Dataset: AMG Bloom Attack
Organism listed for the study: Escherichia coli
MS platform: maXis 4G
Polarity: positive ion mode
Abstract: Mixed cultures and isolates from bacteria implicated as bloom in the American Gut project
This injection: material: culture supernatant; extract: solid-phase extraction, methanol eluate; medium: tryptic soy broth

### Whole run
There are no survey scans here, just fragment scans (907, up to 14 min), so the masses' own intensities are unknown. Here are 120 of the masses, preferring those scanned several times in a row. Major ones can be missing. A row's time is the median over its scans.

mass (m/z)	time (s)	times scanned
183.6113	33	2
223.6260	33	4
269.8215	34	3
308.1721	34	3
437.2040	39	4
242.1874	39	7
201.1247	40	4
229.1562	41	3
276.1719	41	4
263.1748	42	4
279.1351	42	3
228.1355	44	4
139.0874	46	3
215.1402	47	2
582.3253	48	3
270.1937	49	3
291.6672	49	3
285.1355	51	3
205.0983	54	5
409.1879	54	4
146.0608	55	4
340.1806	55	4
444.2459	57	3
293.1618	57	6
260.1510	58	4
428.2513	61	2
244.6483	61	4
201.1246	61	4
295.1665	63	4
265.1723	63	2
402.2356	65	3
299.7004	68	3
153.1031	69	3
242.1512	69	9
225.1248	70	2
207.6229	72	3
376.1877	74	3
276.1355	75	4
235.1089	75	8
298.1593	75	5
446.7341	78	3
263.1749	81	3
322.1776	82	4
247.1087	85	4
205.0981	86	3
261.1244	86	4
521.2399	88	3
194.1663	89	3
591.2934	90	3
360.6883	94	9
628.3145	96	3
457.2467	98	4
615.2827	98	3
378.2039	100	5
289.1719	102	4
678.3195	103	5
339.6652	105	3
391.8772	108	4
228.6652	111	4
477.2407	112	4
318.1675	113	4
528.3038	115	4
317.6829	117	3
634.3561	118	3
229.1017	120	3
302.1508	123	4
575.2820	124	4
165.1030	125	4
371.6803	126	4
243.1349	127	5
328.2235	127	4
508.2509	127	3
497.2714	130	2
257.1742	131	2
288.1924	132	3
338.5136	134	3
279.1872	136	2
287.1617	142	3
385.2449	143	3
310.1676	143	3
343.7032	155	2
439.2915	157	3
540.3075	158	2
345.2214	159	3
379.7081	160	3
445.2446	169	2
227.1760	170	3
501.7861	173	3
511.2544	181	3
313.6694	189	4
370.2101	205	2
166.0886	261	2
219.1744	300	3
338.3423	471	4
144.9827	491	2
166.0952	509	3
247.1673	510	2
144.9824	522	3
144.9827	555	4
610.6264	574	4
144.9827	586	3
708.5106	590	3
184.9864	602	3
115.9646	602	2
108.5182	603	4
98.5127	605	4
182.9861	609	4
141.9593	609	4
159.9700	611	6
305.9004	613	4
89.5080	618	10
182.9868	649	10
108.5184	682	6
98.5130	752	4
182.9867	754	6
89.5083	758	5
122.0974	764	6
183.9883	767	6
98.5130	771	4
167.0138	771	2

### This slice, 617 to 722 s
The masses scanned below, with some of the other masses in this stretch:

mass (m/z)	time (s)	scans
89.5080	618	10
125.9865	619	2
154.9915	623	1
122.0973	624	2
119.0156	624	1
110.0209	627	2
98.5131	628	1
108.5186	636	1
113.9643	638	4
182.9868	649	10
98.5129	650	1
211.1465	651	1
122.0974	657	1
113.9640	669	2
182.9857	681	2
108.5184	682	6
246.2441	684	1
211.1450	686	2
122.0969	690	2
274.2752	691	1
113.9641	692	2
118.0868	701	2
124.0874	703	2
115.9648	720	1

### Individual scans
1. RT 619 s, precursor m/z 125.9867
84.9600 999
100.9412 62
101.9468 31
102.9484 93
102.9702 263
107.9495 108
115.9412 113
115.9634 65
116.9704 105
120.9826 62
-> Likely inorganic or metal-containing ion. Confidence 0.80.

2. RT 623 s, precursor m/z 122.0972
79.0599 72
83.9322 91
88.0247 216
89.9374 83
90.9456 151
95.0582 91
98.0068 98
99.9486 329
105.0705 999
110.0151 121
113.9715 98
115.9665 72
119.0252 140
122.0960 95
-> Composition C8H12N+; not identified further. Confidence 0.98. Likely class: Benzene and substituted derivatives. This scan alone may not settle the call.
Peaks: 105.0705 C8H9+ (NH3 lost); 122.0960 C8H12N+ (precursor)

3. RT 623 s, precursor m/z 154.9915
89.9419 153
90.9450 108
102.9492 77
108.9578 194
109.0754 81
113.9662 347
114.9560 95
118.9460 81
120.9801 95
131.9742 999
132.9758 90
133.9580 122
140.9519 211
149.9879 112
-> Likely inorganic or metal-containing ion. Confidence 0.80.

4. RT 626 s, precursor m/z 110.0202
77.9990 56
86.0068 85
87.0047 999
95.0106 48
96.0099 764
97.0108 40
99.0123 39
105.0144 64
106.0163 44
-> Likely inorganic or metal-containing ion. This scan alone may not settle the call. Confidence 0.80.

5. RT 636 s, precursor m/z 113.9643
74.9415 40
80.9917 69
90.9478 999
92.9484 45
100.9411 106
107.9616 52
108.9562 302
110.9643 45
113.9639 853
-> Reads as iron adduct ion (FeC2H4NO+). Confidence 0.96.

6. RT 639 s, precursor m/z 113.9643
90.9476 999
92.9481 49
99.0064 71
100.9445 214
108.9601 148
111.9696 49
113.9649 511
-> Reads as iron adduct ion (FeC2H4NO+). Confidence 0.96.

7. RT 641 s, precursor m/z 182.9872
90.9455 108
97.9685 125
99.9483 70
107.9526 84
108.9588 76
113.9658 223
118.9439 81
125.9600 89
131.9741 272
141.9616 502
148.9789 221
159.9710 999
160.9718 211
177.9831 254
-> Likely inorganic or metal-containing ion. Confidence 0.80.

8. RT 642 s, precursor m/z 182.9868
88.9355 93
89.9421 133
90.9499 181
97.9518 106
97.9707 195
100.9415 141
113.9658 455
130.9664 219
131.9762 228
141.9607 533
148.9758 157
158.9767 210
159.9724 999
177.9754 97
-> Likely inorganic or metal-containing ion. This scan alone may not settle the call. Confidence 0.78.

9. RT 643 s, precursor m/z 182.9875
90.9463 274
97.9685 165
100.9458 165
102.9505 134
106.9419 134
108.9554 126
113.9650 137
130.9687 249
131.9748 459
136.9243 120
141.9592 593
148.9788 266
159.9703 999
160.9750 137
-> Likely inorganic or metal-containing ion. This scan alone may not settle the call. Confidence 0.78.

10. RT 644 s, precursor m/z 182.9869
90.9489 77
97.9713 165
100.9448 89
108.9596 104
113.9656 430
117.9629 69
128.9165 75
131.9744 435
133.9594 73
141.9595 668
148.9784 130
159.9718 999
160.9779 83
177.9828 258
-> Likely inorganic or metal-containing ion. Confidence 0.80.

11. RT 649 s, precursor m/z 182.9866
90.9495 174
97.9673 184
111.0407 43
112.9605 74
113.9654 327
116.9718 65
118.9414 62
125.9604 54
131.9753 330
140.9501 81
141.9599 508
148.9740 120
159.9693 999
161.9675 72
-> Likely inorganic or metal-containing ion. Confidence 0.80.

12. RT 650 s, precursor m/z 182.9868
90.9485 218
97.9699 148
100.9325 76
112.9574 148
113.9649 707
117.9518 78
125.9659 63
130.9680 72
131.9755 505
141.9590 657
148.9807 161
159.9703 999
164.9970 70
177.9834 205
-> Likely inorganic or metal-containing ion. Confidence 0.80.

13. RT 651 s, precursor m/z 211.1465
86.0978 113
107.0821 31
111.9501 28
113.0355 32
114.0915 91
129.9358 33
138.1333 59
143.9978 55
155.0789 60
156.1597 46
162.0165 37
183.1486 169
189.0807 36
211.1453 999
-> Composition C11H19N2O2+; not identified further. This scan alone may not settle the call.

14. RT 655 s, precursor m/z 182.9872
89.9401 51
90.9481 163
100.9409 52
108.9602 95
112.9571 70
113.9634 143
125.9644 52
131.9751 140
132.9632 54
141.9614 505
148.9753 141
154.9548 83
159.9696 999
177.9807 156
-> Tentative composition C9H4NaOS+. This scan alone may not settle the call. Much of the strong signal is not assigned to this ion.

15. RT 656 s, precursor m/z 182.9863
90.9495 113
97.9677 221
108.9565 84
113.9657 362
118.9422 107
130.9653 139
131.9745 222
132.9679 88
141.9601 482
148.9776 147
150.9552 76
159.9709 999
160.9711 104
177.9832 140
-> Likely inorganic or metal-containing ion. Confidence 0.80.

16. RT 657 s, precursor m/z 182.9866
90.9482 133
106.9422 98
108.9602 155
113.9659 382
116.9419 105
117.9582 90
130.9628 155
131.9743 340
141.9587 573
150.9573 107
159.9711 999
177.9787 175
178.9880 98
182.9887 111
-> Likely inorganic or metal-containing ion. Confidence 0.80.

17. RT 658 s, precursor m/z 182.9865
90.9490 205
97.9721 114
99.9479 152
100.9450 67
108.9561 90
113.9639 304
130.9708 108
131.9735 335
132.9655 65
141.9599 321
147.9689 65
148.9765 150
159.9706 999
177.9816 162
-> Tentative composition C9H4NaOS+. This scan alone may not settle the call. Much of the strong signal is not assigned to this ion.

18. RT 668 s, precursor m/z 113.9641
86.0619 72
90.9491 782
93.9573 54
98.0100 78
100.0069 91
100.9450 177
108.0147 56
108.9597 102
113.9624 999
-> Reads as iron adduct ion (FeC2H4NO+). Confidence 0.96.

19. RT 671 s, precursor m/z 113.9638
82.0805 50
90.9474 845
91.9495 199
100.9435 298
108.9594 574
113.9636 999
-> Reads as iron adduct ion (FeC2H4NO+). Confidence 0.96.

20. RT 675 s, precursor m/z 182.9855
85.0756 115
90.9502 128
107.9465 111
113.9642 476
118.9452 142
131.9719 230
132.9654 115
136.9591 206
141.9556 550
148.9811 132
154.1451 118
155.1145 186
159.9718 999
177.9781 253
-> Tentative composition C9H4NaOS+. This scan alone may not settle the call. Much of the strong signal is not assigned to this ion.

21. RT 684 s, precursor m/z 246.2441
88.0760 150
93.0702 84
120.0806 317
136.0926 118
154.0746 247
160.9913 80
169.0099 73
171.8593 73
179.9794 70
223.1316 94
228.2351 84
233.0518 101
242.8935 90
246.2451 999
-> Low-mass fragments fit 88.0760 C4H10NO+. Formula: undetermined. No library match.

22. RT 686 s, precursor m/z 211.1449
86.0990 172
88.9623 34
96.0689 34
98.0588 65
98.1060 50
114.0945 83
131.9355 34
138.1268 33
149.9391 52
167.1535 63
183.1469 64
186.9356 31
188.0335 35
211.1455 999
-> Tentative composition C11H19N2O2+.

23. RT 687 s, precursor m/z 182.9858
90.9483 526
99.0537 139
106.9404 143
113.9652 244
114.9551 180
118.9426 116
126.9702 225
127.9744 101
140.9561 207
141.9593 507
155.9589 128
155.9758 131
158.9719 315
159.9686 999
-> Likely inorganic or metal-containing ion. This scan alone may not settle the call. Confidence 0.78.

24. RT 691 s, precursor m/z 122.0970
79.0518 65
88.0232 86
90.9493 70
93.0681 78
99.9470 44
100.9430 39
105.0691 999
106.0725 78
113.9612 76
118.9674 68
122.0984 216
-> Composition C8H12N+; not identified further. Confidence 0.96. Likely class: Benzene and substituted derivatives. This scan alone may not settle the call.
Peaks: 93.0681 C7H9+ (CH3N lost); 105.0691 C8H9+ (NH3 lost)

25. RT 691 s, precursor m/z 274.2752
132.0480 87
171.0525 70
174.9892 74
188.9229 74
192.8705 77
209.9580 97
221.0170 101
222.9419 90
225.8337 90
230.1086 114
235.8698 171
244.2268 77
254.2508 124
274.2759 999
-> Composition C16H36NO2+; not identified further. This scan alone may not settle the call.

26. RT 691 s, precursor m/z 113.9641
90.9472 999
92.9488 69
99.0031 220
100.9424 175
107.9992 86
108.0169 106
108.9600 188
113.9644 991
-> Likely inorganic or metal-containing ion. Confidence 0.80.

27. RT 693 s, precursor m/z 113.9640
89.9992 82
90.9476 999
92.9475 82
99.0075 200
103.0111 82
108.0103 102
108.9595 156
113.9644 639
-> Likely inorganic or metal-containing ion. Confidence 0.80.

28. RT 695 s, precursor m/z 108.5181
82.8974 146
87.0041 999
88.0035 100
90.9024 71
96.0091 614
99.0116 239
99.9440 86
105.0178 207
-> Formula: undetermined. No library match.

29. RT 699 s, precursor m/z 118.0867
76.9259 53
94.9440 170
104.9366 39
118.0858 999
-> Tentative composition C5H12NO2+.

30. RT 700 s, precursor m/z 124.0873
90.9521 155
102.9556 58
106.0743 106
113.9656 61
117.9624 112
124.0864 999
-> Tentative composition C6H10N3+.

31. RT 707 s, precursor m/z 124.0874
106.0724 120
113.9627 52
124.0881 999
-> Composition C6H10N3+; not identified further. This scan alone may not settle the call.

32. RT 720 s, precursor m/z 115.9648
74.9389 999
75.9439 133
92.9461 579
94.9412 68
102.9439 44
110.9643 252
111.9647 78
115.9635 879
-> Reads as nickel adduct ion (NiC2H4NO+). Confidence 0.61.

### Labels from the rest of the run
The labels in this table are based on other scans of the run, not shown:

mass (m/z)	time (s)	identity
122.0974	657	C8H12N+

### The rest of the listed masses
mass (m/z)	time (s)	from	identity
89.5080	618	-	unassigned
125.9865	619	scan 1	probably an inorganic or metal-containing ion
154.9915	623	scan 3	probably an inorganic or metal-containing ion
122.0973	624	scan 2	probably C8H12N+
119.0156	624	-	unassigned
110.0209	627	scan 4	probably an inorganic or metal-containing ion
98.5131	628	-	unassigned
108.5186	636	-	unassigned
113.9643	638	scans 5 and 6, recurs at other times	probably an iron adduct ion (perhaps background, or a peak's tail)
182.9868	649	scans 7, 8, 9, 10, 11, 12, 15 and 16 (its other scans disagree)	probably an inorganic or metal-containing ion
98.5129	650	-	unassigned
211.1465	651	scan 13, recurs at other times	probably C11H19N2O2+ (perhaps background, or a peak's tail)
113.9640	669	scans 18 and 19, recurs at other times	probably an iron adduct ion (perhaps background, or a peak's tail)
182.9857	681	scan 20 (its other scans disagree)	tentatively C9H4NaOS+ (the spectrum may be mixed)
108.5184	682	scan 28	unassigned
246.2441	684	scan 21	unassigned
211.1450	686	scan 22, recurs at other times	tentatively C11H19N2O2+ (perhaps background, or a peak's tail)
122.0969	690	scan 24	probably C8H12N+
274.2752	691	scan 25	probably C16H36NO2+
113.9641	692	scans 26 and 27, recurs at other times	probably an inorganic or metal-containing ion (perhaps background, or a peak's tail)
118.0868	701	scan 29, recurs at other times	tentatively C5H12NO2+ (perhaps background, or a peak's tail)
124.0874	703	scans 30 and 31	tentatively C6H10N3+
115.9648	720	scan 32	probably a nickel adduct ion